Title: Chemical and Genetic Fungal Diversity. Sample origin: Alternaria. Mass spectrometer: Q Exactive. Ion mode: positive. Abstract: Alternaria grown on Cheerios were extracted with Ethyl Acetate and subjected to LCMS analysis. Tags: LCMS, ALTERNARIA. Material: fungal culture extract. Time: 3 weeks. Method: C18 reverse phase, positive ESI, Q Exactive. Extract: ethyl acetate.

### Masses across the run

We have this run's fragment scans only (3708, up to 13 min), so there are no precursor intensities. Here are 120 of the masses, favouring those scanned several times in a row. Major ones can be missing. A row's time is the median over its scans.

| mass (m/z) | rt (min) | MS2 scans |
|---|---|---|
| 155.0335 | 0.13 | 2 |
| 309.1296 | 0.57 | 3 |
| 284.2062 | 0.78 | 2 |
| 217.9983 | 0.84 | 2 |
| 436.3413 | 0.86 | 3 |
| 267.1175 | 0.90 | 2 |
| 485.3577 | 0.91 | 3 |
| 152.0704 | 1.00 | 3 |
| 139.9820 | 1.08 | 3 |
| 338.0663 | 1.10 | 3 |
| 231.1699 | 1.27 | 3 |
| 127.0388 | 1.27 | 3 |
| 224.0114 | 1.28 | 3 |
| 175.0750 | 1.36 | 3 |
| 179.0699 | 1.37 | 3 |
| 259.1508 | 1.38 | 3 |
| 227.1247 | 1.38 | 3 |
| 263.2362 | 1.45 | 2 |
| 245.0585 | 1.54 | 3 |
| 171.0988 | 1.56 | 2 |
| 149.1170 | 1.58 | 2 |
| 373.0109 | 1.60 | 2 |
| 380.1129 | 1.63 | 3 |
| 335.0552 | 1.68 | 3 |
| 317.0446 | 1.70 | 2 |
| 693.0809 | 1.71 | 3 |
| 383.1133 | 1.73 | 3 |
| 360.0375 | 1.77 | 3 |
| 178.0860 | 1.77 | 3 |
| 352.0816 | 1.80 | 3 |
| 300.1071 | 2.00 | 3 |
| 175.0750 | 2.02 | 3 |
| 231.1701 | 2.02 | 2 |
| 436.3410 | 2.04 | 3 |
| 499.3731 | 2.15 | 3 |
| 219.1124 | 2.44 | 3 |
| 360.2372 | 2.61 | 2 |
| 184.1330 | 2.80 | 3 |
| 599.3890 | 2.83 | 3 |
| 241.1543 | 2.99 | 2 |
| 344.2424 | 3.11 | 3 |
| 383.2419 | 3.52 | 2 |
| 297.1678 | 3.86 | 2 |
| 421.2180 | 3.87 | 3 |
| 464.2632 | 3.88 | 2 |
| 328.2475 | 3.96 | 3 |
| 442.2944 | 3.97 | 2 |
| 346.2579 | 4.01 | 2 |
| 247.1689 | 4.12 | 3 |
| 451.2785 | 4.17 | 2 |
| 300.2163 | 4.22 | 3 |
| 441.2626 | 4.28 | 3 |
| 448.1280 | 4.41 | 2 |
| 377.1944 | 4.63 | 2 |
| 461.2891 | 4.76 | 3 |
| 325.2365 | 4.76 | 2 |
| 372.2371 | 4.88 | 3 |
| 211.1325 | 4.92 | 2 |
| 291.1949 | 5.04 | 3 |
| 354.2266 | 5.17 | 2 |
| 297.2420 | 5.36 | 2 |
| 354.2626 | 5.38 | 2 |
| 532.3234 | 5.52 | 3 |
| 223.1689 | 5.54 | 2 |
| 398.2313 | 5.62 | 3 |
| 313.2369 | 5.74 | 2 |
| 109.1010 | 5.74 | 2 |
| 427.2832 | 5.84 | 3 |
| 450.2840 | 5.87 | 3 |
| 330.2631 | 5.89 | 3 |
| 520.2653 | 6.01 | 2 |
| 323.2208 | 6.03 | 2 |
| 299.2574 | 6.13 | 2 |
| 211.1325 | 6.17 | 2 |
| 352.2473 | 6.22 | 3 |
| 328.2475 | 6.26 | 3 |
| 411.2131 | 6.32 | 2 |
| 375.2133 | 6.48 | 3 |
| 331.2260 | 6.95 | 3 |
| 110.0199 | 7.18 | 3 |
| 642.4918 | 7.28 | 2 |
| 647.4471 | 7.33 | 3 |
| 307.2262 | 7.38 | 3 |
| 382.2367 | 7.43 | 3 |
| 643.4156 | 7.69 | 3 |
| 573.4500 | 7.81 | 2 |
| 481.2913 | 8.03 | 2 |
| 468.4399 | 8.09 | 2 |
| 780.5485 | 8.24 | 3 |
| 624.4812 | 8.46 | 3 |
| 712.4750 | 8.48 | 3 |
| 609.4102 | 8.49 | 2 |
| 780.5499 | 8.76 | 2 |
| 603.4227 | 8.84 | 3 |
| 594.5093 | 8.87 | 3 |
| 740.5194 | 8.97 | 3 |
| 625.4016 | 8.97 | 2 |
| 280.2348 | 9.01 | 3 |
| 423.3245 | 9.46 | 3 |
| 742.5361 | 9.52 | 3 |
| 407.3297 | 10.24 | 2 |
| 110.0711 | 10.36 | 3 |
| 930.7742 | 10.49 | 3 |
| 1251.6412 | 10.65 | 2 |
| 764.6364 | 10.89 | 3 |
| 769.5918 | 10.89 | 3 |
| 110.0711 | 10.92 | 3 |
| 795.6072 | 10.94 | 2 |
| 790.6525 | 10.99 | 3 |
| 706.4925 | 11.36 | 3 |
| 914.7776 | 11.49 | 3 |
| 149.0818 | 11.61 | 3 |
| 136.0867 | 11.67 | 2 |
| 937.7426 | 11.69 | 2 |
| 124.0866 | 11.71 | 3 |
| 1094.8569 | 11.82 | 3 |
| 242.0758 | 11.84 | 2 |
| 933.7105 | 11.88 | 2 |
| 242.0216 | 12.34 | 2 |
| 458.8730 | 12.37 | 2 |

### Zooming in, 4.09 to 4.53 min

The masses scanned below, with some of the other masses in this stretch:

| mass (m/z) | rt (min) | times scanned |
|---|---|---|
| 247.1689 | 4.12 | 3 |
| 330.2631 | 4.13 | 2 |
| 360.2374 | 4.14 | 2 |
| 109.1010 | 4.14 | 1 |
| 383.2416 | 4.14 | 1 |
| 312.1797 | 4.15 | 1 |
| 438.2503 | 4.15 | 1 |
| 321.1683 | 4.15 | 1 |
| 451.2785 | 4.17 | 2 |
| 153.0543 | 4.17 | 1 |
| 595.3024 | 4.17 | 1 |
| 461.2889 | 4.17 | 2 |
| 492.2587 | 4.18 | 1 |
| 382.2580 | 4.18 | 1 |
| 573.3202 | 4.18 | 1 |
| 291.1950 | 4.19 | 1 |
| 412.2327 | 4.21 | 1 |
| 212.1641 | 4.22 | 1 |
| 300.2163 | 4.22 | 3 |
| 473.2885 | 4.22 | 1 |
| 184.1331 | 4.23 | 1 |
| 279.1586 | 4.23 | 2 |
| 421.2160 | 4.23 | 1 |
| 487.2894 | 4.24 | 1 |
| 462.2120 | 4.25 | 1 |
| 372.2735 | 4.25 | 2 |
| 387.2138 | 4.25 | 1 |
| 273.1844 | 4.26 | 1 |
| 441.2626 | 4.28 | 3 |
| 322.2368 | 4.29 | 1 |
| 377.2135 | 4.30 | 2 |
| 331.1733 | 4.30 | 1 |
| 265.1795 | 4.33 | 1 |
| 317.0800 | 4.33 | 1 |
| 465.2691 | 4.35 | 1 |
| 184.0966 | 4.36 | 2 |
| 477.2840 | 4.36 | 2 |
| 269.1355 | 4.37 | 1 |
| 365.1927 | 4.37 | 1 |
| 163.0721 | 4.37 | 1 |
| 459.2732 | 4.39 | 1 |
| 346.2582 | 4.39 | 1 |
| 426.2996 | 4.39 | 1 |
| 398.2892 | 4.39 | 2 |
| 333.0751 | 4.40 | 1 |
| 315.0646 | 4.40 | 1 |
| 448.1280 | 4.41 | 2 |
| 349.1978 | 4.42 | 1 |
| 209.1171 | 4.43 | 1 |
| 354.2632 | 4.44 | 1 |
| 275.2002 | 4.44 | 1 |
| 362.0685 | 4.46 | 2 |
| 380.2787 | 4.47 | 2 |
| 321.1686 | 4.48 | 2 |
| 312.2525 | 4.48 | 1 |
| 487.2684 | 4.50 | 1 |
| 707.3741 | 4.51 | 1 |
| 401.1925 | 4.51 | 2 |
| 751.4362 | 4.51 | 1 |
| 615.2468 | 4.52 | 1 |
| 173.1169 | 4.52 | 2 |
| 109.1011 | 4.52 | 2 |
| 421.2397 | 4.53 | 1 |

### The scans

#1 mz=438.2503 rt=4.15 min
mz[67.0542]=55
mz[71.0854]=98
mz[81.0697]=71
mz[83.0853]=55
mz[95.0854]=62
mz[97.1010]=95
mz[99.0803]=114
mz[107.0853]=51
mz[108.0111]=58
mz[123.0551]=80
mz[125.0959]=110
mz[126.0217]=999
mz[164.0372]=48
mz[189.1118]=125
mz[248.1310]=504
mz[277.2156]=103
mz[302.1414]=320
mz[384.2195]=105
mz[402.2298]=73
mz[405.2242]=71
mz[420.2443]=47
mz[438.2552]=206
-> Mass differences fit 3 H2O to 384.2195. Low-mass fragments fit 125.0959 C8H13O+, 123.0551 C6H7N2O+, 107.0853 C8H11+, 99.0803 C6H11O+, 97.1010 C7H13+, 95.0854 C7H11+, 83.0853 C6H11+, 81.0697 C6H9+, 71.0854 C5H11+, 67.0542 C5H7+. Tentative formulas, best first: C20H40NO7S+, score 0.08.

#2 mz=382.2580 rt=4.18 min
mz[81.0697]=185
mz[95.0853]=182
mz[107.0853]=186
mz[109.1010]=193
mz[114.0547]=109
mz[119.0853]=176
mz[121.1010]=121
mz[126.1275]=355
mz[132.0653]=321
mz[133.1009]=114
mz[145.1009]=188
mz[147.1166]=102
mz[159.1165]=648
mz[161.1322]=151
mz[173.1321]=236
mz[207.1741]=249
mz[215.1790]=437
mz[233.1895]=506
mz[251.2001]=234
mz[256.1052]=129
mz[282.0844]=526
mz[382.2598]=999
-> Ion formula C21H36NO5+; adduct and structure open.
Assigned peaks: 81.0697 C6H9+; 95.0853 C7H11+; 107.0853 C8H11+; 109.1010 C8H13+; 114.0547 C5H8NO2+; 119.0853 C9H11+; 126.1275 C8H16N+; 132.0653 C5H10NO3+; 145.1009 C11H13+; 147.1166 C11H15+; 159.1165 C12H15+; 161.1322 C12H17+; 173.1321 C13H17+; 207.1741 C14H23O+ loss of C7H13NO4; 215.1790 C16H23+ loss of C5H13NO5; 233.1895 C16H25O+ loss of C5H11NO4; 251.2001 C16H27O2+ loss of C5H9NO3; 382.2598 precursor

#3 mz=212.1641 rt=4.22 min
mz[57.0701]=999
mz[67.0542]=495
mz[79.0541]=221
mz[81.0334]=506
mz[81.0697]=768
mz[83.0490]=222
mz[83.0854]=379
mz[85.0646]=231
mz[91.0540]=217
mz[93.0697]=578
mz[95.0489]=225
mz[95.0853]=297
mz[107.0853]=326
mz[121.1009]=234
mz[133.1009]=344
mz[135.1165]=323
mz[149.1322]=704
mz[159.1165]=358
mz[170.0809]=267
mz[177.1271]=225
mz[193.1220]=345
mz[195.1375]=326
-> Ion formula C12H22NO2+; adduct and structure open.
Assigned peaks: 57.0701 C4H9+ loss of C8H13NO2; 67.0542 C5H7+ loss of C7H15NO2; 79.0541 C6H7+ loss of C6H15NO2; 81.0334 C5H5O+ loss of C7H17NO; 81.0697 C6H9+ loss of C6H13NO2; 83.0490 C5H7O+ loss of C7H15NO; 83.0854 C6H11+ loss of C6H11NO2; 85.0646 C5H9O+ loss of C7H13NO; 91.0540 C7H7+; 93.0697 C7H9+ loss of C5H13NO2; 95.0489 C6H7O+ loss of C6H15NO; 95.0853 C7H11+ loss of C5H11NO2; 107.0853 C8H11+ loss of C4H11NO2; 135.1165 C10H15+ loss of C2H7NO2; 149.1322 C11H17+ loss of CH5NO2; 159.1165 C12H15+ loss of 2 H2O + NH3; 177.1271 C12H17O+ loss of H2O + NH3; 195.1375 C12H19O2+ loss of NH3

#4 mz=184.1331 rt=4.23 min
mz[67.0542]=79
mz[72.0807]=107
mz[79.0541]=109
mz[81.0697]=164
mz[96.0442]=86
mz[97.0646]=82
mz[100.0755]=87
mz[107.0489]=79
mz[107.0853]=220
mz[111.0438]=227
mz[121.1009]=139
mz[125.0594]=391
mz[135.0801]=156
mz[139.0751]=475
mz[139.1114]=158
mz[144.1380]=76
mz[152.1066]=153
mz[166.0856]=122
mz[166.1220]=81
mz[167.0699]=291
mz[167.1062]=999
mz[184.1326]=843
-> Ion formula C10H18NO2+; adduct and structure open.
Assigned peaks: 67.0542 C5H7+ loss of C5H11NO2; 72.0807 C4H10N+ loss of C6H8O2; 79.0541 C6H7+ loss of C4H11NO2; 81.0697 C6H9+ loss of C4H9NO2; 96.0442 C5H6NO+ loss of C5H12O; 97.0646 C6H9O+ loss of C4H9NO; 100.0755 C5H10NO+ loss of C5H8O; 107.0489 C7H7O+; 107.0853 C8H11+ loss of C2H7NO2; 111.0438 C6H7O2+ loss of C4H11N; 125.0594 C7H9O2+ loss of C3H9N; 135.0801 C9H11O+; 139.0751 C8H11O2+ loss of C2H7N; 139.1114 C9H15O+ loss of CH3NO; 152.1066 C9H14NO+ loss of CH4O; 166.1220 C10H16NO+ loss of H2O; 167.1062 C10H15O2+ loss of NH3; 184.1326 precursor

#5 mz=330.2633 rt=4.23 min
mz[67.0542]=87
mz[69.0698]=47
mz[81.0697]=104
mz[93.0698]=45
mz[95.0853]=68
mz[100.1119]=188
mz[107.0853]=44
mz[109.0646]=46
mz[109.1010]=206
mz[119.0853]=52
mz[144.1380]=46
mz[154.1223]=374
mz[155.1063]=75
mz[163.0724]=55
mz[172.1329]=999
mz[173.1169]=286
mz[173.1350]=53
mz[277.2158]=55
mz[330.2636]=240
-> Ion formula C18H36NO4+; adduct and structure open.
Assigned peaks: 67.0542 C5H7+; 69.0698 C5H9+; 81.0697 C6H9+; 93.0698 C7H9+; 95.0853 C7H11+; 107.0853 C8H11+; 109.0646 C7H9O+; 109.1010 C8H13+; 119.0853 C9H11+; 154.1223 C9H16NO+ loss of C9H20O3; 155.1063 C9H15O2+ loss of C9H21NO2; 172.1329 C9H18NO2+ loss of C9H18O2; 173.1169 C9H17O3+ loss of C9H19NO; 277.2158 C18H29O2+ loss of 2 H2O + NH3; 330.2636 precursor

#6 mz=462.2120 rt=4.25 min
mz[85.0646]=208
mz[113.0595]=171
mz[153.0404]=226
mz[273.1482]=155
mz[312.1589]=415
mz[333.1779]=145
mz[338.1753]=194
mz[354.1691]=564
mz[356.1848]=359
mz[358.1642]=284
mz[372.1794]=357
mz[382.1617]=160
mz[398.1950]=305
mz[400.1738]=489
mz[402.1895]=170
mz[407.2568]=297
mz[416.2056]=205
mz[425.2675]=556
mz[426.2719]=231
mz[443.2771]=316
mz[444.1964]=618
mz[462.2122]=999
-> Mass differences fit CH2O2 to 416.2056, CH2O2 + H2O to 398.1950. Low-mass fragments fit 113.0595 C6H9O2+, 85.0646 C5H9O+.

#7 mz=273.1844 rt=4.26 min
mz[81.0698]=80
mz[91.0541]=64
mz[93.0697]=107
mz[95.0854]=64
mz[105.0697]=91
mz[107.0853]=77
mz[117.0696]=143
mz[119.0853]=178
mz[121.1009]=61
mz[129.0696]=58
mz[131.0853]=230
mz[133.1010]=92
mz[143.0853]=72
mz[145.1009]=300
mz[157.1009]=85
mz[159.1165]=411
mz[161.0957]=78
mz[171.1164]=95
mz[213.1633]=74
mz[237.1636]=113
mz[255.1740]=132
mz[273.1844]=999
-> Ion formula C18H25O2+; adduct and structure open.
Assigned peaks: 81.0698 C6H9+ loss of C12H16O2; 91.0541 C7H7+ loss of C11H18O2; 93.0697 C7H9+ loss of C11H16O2; 95.0854 C7H11+ loss of C11H14O2; 105.0697 C8H9+ loss of C10H16O2; 107.0853 C8H11+ loss of C10H14O2; 117.0696 C9H9+ loss of C9H16O2; 119.0853 C9H11+ loss of C9H14O2; 129.0696 C10H9+ loss of C8H16O2; 131.0853 C10H11+ loss of C8H14O2; 143.0853 C11H11+ loss of C7H14O2; 145.1009 C11H13+ loss of C7H12O2; 157.1009 C12H13+ loss of C6H12O2; 159.1165 C12H15+ loss of C6H10O2; 161.0957 C11H13O+ loss of C7H12O; 171.1164 C13H15+ loss of C5H10O2; 213.1633 C16H21+ loss of C2H4O2; 237.1636 C18H21+ loss of 2 H2O; 255.1740 C18H23O+ loss of H2O; 273.1844 precursor

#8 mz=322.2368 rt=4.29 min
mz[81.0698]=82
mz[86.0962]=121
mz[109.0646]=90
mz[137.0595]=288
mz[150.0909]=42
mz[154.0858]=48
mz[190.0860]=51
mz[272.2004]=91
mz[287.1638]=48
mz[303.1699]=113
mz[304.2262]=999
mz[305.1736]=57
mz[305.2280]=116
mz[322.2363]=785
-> Likely formula C19H31NO3 ([M+H]+, ion C19H32NO3+). This scan alone may not settle the call.
Assigned peaks: 81.0698 C6H9+; 86.0962 C5H12N+; 109.0646 C7H9O+; 137.0595 C8H9O2+ loss of C11H23NO; 150.0909 C9H12NO+ loss of C10H20O2; 154.0858 C8H12NO2+ loss of C11H20O; 272.2004 C18H26NO+; 304.2262 C19H30NO2+ loss of H2O; 322.2363 precursor

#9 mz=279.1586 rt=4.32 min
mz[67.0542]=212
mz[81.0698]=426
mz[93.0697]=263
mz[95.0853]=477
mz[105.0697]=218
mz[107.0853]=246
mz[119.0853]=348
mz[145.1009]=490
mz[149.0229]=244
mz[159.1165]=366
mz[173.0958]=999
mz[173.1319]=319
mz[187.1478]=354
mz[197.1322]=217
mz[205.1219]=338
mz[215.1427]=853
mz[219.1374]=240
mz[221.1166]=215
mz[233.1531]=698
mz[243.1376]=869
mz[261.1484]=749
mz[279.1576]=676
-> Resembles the [M+H]+ spectrum of parthenolide (C=C1C(=O)OC2C1CCC(C)=CCCC1(C)OC21, m/z 249.1485); the precursor differs by +CH2O. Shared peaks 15, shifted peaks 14. Ion C16H23O4+, neutral C16H22O4. The scaffold is a hypothesis.
Assigned peaks: 67.0542 C5H7+; 81.0698 C6H9+ loss of C10H14O4; 93.0697 C7H9+ loss of C9H14O4; 95.0853 C7H11+ loss of C9H12O4; 105.0697 C8H9+ loss of C8H14O4; 107.0853 C8H11+ loss of C8H12O4; 119.0853 C9H11+ loss of C7H12O4; 145.1009 C11H13+ loss of C5H10O4; 159.1165 C12H15+ loss of C4H8O4; 173.0958 C12H13O+ loss of C4H10O3; 187.1478 C14H19+ loss of C2H4O4; 205.1219 C13H17O2+ loss of C3H6O2; 215.1427 C15H19O+ loss of CH2O2 + H2O; 219.1374 C14H19O2+ loss of C2H4O2; 221.1166 C13H17O3+ loss of C3H6O; 233.1531 C15H21O2+ loss of CH2O2; 243.1376 C16H19O2+ loss of 2 H2O; 261.1484 C16H21O3+ loss of H2O; 279.1576 precursor

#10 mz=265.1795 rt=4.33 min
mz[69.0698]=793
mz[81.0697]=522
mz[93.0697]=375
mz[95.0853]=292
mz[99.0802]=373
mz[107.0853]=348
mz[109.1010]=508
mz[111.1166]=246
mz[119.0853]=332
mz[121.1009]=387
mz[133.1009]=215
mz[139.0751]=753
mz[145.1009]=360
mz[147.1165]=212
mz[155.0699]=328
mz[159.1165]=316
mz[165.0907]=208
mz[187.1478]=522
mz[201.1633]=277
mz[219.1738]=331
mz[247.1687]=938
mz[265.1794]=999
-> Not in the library, but it fragments like 1-methyl-4-(6-methylhept-5-en-2-yl)-2,3-dioxabicyclo[2.2.2]oct-5-ene (CC(C)=CCCC(C)C12C=CC(C)(CC1)OO2) offset by +27.9949 = +CO. 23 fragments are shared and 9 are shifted. So [M+H]+ of C16H24O3. The formula is firmer than the structure.
Assigned peaks: 69.0698 C5H9+ loss of C11H16O3; 81.0697 C6H9+ loss of C10H16O3; 93.0697 C7H9+ loss of C9H16O3; 95.0853 C7H11+ loss of C9H14O3; 107.0853 C8H11+ loss of C8H14O3; 109.1010 C8H13+ loss of C8H12O3; 119.0853 C9H11+ loss of C7H14O3; 139.0751 C8H11O2+ loss of C8H14O; 145.1009 C11H13+ loss of C5H12O3; 147.1165 C11H15+ loss of C5H10O3; 159.1165 C12H15+ loss of C4H10O3; 201.1633 C15H21+ loss of CH2O2 + H2O; 219.1738 C15H23O+ loss of CH2O2; 247.1687 C16H23O2+ loss of H2O; 265.1794 precursor

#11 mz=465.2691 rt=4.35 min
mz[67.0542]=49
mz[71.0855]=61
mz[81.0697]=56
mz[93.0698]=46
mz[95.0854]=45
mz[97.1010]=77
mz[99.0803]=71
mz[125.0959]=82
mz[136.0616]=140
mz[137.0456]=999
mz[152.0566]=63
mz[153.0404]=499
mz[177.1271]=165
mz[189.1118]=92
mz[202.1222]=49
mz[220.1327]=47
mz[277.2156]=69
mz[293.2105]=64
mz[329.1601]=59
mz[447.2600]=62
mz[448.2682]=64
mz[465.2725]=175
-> Low-mass fragments fit 137.0456 C5H5N4O+, 136.0616 C5H6N5+, 125.0959 C8H13O+, 99.0803 C6H11O+, 97.1010 C7H13+, 81.0697 C6H9+, 71.0855 C5H11+. Tentative formulas, best first: C23H37N4O6+, score 0.14.

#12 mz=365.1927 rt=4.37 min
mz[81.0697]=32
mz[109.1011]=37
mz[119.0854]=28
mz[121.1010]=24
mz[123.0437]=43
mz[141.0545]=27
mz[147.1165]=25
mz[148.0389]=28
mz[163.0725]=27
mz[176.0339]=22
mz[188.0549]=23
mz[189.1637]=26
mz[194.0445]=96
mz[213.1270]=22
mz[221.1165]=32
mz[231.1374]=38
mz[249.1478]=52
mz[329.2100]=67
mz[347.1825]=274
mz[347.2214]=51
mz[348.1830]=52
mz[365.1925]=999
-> Likely formula C18H30O6 ([M+Na]+, ion C18H30NaO6+).
Assigned peaks: 81.0697 C6H9+; 109.1011 C8H13+; 119.0854 C9H11+; 123.0437 C7H7O2+; 141.0545 C7H9O3+; 147.1165 C11H15+; 163.0725 C8H12NaO2+; 189.1637 C14H21+ loss of C4H9NaO6; 213.1270 C15H17O+; 221.1165 C13H17O3+; 231.1374 C15H19O2+; 249.1478 C15H21O3+; 347.1825 C18H28NaO5+ loss of H2O; 365.1925 precursor

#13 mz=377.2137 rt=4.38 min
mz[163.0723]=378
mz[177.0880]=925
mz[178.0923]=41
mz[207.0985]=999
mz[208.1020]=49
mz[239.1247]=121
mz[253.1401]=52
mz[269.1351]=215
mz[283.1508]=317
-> C14H28N6O6, [M+H]+, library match (level 2). SMILES c1(N(COC)COC)nc(N(CO)COC)nc(N(COC)COC)n1.
Assigned peaks: 163.0723 C6H7N6+; 177.0880 C7H9N6+; 207.0985 C8H11N6O+; 283.1508 C11H19N6O3+

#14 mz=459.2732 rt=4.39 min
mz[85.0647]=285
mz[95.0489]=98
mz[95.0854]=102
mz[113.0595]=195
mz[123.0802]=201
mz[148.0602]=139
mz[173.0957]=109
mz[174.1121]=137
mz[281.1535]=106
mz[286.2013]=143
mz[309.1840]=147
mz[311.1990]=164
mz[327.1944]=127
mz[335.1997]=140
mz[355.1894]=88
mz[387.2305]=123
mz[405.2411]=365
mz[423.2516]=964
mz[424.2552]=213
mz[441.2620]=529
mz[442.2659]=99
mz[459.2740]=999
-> Ion formula C27H39O6+; adduct and structure open.
Assigned peaks: 85.0647 C5H9O+; 95.0489 C6H7O+; 95.0854 C7H11+; 113.0595 C6H9O2+; 123.0802 C8H11O+; 173.0957 C12H13O+; 281.1535 C19H21O2+ loss of C8H18O4; 309.1840 C21H25O2+ loss of C6H14O4; 311.1990 C21H27O2+ loss of C6H12O4; 327.1944 C21H27O3+ loss of C6H12O3; 355.1894 C22H27O4+ loss of C5H12O2; 387.2305 C27H31O2+; 405.2411 C27H33O3+ loss of 3 H2O; 423.2516 C27H35O4+ loss of 2 H2O; 441.2620 C27H37O5+ loss of H2O; 459.2740 precursor

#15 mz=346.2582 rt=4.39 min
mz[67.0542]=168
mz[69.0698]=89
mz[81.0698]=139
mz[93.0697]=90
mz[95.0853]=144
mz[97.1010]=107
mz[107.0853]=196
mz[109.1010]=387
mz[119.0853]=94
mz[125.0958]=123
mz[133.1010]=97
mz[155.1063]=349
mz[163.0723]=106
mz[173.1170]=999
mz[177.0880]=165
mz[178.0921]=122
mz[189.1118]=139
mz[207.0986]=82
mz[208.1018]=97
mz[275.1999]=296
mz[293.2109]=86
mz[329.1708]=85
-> Likely formula C18H32O5 ([M+NH4]+, ion C18H36NO5+).
Assigned peaks: 67.0542 C5H7+; 69.0698 C5H9+; 81.0698 C6H9+; 93.0697 C7H9+; 95.0853 C7H11+; 97.1010 C7H13+; 107.0853 C8H11+; 109.1010 C8H13+; 119.0853 C9H11+; 125.0958 C8H13O+; 155.1063 C9H15O2+ loss of C9H21NO3; 173.1170 C9H17O3+ loss of C9H19NO2; 189.1118 C9H17O4+ loss of C9H19NO; 275.1999 C18H27O2+; 293.2109 C18H29O3+ loss of 2 H2O + NH3

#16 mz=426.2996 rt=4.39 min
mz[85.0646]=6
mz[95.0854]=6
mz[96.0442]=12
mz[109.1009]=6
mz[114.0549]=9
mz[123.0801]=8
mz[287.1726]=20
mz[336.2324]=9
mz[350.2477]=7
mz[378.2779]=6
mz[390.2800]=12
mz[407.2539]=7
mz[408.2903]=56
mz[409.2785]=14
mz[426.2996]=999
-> Likely formula C27H39NO3 ([M+H]+, ion C27H40NO3+).
Assigned peaks: 85.0646 C5H9O+; 95.0854 C7H11+; 96.0442 C5H6NO+; 109.1009 C8H13+; 114.0549 C5H8NO2+; 123.0801 C8H11O+; 336.2324 C23H30NO+ loss of C4H10O2; 350.2477 C24H32NO+ loss of C3H8O2; 378.2779 C26H36NO+ loss of CH4O2; 408.2903 C27H38NO2+ loss of H2O; 426.2996 precursor

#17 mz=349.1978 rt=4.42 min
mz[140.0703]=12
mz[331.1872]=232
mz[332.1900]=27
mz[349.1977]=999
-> Likely formula C18H30O5 ([M+Na]+, ion C18H30NaO5+).
Assigned peaks: 331.1872 C18H28NaO4+ loss of H2O; 349.1977 precursor
Possible structures for C18H30O5 [M+Na]+ (probability): 2,3-dinor-15-F2t-IsoP, CCCCCC(O)C=CC1C(O)CC(O)C1CC=CCC(=O)O, p=0.07; 16-D1c-PhytoP, CCC(O)C=CC1C(=O)CC(O)C1CCCCCCCC(=O)O, p=0.03; something else, p=0.90

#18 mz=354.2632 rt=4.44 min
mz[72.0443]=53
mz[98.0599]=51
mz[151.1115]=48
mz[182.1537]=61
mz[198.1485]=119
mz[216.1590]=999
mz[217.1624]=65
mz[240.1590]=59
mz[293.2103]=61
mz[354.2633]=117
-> Ion formula C20H36NO4+; adduct and structure open.
Assigned peaks: 72.0443 C3H6NO+; 98.0599 C5H8NO+; 151.1115 C10H15O+; 182.1537 C11H20NO+ loss of C9H16O3; 198.1485 C11H20NO2+ loss of C9H16O2; 216.1590 C11H22NO3+ loss of C9H14O; 240.1590 C13H22NO3+ loss of C7H14O; 293.2103 C18H29O3+ loss of C2H7NO; 354.2633 precursor

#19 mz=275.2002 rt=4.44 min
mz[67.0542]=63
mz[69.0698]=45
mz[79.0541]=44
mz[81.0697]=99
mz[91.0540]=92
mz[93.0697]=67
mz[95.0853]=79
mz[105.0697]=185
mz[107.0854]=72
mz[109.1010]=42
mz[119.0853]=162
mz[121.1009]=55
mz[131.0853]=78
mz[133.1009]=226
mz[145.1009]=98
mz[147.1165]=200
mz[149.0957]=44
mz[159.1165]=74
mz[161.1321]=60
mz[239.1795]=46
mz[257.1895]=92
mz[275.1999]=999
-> Ion formula C18H27O2+; adduct and structure open. Likely class: Fatty Acyls.
Assigned peaks: 67.0542 C5H7+; 69.0698 C5H9+; 79.0541 C6H7+ loss of C12H20O2; 81.0697 C6H9+ loss of C12H18O2; 91.0540 C7H7+ loss of C11H20O2; 93.0697 C7H9+ loss of C11H18O2; 95.0853 C7H11+ loss of C11H16O2; 105.0697 C8H9+ loss of C10H18O2; 107.0854 C8H11+ loss of C10H16O2; 109.1010 C8H13+ loss of C10H14O2; 119.0853 C9H11+ loss of C9H16O2; 131.0853 C10H11+ loss of C8H16O2; 145.1009 C11H13+ loss of C7H14O2; 147.1165 C11H15+ loss of C7H12O2; 149.0957 C10H13O+ loss of C8H14O; 159.1165 C12H15+ loss of C6H12O2; 161.1321 C12H17+ loss of C6H10O2; 239.1795 C18H23+ loss of 2 H2O; 257.1895 C18H25O+ loss of H2O; 275.1999 precursor

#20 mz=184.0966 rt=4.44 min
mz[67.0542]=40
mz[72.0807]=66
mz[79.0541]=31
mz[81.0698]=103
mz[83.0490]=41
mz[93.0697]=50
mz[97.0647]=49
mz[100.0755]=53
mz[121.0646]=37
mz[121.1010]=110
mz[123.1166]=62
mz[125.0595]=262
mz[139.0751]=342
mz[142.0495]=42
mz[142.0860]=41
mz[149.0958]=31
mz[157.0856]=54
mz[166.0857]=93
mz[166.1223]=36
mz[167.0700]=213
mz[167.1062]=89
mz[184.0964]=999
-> Ion formula C9H14NO3+; adduct and structure open.
Assigned peaks: 67.0542 C5H7+ loss of C4H7NO3; 72.0807 C4H10N+ loss of C5H4O3; 79.0541 C6H7+ loss of C3H7NO3; 81.0698 C6H9+ loss of C3H5NO3; 83.0490 C5H7O+ loss of C4H7NO2; 93.0697 C7H9+ loss of C2H5NO3; 97.0647 C6H9O+ loss of C3H5NO2; 100.0755 C5H10NO+ loss of C4H4O2; 121.0646 C8H9O+ loss of CH5NO2; 125.0595 C7H9O2+ loss of C2H5NO; 139.0751 C8H11O2+ loss of CH3NO; 142.0495 C6H8NO3+ loss of C3H6; 142.0860 C7H12NO2+ loss of C2H2O; 157.0856 C8H13O3+ loss of HCN; 166.0857 C9H12NO2+ loss of H2O; 167.0700 C9H11O3+ loss of NH3; 184.0964 precursor

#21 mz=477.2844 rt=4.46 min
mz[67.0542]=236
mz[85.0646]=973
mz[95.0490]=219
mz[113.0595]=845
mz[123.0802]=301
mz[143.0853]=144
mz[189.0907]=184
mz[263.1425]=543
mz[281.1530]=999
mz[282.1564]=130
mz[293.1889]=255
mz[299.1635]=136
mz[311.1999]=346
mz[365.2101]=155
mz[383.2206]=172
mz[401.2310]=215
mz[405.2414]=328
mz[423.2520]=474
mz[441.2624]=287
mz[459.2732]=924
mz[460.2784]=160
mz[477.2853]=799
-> Likely formula C27H40O7 ([M+H]+, ion C27H41O7+).
Assigned peaks: 67.0542 C5H7+; 85.0646 C5H9O+; 95.0490 C6H7O+; 113.0595 C6H9O2+; 123.0802 C8H11O+; 143.0853 C11H11+; 189.0907 C12H13O2+; 299.1635 C19H23O3+ loss of C8H18O4; 311.1999 C21H27O2+ loss of C6H14O5; 365.2101 C24H29O3+; 383.2206 C24H31O4+; 401.2310 C24H33O5+ loss of C3H8O2; 405.2414 C27H33O3+; 423.2520 C27H35O4+ loss of 3 H2O; 441.2624 C27H37O5+ loss of 2 H2O; 459.2732 C27H39O6+ loss of H2O; 477.2853 precursor

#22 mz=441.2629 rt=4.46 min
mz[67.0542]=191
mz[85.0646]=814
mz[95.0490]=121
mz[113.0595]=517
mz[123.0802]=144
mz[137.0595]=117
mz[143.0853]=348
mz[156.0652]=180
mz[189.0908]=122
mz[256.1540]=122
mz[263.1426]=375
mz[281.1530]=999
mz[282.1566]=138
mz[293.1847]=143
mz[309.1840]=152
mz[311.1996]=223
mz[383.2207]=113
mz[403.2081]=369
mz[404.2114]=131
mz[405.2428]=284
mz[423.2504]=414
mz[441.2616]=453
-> Ion formula C27H37O5+; adduct and structure open.
Assigned peaks: 67.0542 C5H7+; 85.0646 C5H9O+; 95.0490 C6H7O+; 113.0595 C6H9O2+; 123.0802 C8H11O+; 137.0595 C8H9O2+; 143.0853 C11H11+; 189.0908 C12H13O2+; 263.1426 C19H19O+ loss of C8H18O4; 281.1530 C19H21O2+ loss of C8H16O3; 309.1840 C21H25O2+ loss of C6H12O3; 311.1996 C21H27O2+ loss of C6H10O3; 383.2207 C24H31O4+ loss of C3H6O; 405.2428 C27H33O3+ loss of 2 H2O; 441.2616 precursor

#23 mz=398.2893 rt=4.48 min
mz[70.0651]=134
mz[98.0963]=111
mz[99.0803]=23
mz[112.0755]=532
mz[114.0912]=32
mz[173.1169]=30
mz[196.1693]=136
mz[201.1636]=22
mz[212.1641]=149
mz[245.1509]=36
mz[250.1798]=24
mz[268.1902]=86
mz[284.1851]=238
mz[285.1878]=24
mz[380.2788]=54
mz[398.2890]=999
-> Ion formula C22H40NO5+; adduct and structure open.
Assigned peaks: 70.0651 C4H8N+; 98.0963 C6H12N+; 99.0803 C6H11O+; 112.0755 C6H10NO+; 114.0912 C6H12NO+; 173.1169 C9H17O3+; 196.1693 C12H22NO+; 201.1636 C15H21+; 212.1641 C12H22NO2+ loss of C10H18O3; 250.1798 C15H24NO2+ loss of C7H16O3; 268.1902 C15H26NO3+ loss of C7H14O2; 284.1851 C15H26NO4+ loss of C7H14O; 380.2788 C22H38NO4+ loss of H2O; 398.2890 precursor

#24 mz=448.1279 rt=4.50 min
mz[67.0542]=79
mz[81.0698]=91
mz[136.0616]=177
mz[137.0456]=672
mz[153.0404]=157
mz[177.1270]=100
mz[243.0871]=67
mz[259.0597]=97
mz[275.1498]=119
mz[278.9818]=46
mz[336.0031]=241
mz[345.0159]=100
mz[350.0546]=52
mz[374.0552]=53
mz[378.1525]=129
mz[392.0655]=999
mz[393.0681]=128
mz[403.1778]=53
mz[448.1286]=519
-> Mass differences fit C4H8 to 392.0655. Low-mass fragments fit 137.0456 C5H5N4O+, 136.0616 C5H6N5+, 81.0698 C6H9+, 67.0542 C5H7+. Tentative formulas, best first: C19H22N5O6S+, score 0.40.

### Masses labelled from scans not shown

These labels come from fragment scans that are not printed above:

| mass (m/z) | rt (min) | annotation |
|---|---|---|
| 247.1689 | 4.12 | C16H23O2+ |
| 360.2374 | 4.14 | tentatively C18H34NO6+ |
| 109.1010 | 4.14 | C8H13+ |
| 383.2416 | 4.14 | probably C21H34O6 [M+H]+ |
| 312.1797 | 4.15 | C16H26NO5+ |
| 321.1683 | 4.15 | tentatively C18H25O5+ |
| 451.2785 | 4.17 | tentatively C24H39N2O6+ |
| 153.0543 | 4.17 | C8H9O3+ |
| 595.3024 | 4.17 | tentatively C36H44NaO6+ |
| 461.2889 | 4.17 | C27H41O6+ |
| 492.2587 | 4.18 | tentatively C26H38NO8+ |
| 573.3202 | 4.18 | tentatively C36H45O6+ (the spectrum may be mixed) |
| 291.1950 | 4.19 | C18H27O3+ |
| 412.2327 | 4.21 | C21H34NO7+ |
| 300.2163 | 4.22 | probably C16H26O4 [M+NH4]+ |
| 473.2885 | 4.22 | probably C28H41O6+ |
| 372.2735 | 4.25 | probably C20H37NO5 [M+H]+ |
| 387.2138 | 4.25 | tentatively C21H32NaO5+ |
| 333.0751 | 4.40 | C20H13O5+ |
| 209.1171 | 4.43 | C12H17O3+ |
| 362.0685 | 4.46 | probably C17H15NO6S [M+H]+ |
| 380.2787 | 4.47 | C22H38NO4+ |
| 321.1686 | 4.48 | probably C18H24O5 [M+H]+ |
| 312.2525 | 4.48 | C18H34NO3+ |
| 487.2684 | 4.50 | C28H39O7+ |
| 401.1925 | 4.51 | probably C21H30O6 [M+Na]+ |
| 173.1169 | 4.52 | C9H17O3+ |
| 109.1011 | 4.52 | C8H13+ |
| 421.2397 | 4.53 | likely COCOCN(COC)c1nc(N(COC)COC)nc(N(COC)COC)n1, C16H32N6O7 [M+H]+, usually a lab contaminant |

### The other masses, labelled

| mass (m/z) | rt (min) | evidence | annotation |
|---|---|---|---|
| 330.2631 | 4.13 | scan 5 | C18H36NO4+ |
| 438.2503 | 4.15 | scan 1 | unknown |
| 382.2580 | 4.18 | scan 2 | C21H36NO5+ |
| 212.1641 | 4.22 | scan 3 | C12H22NO2+ |
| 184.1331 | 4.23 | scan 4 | C10H18NO2+ |
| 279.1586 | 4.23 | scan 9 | probably C16H22O4 [M+H]+ |
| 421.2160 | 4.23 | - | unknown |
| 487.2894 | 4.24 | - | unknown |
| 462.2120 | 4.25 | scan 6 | unknown |
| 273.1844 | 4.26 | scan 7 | C18H25O2+ |
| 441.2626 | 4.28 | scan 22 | C27H37O5+ |
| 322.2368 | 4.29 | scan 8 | probably C19H31NO3 [M+H]+ |
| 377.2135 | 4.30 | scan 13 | putatively COCN(CO)c1nc(N(COC)COC)nc(N(COC)COC)n1, C14H28N6O6 [M+H]+, usually a lab contaminant |
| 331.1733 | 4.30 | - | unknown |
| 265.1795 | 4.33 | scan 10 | probably C16H24O3 [M+H]+ |
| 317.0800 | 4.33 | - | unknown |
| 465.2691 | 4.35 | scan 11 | unknown |
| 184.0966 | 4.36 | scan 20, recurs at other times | C9H14NO3+ (perhaps background, or a peak's tail) |
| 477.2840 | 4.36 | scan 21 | probably C27H40O7 [M+H]+ |
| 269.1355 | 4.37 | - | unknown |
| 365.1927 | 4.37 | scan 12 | probably C18H30O6 [M+Na]+ |
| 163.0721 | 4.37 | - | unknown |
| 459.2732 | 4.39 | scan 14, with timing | probably [M+H-H2O]+ of the molecule that gives 477.2840 (C27H40O7) |
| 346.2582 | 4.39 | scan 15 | probably C18H32O5 [M+NH4]+ |
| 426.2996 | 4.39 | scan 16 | probably C27H39NO3 [M+H]+ |
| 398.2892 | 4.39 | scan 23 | C22H40NO5+ |
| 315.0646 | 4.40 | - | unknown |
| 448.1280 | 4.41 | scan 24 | unknown |
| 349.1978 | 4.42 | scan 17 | probably C18H30O5 [M+Na]+ |
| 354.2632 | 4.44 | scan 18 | C20H36NO4+ |
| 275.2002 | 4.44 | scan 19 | C18H27O2+ |
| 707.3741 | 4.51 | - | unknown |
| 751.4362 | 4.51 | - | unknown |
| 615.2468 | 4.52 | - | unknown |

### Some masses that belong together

- At 4.36 min, 2 masses probably come from one molecule, C27H40O7: 477.2840 [M+H]+ and 459.2732 [M+H-H2O]+.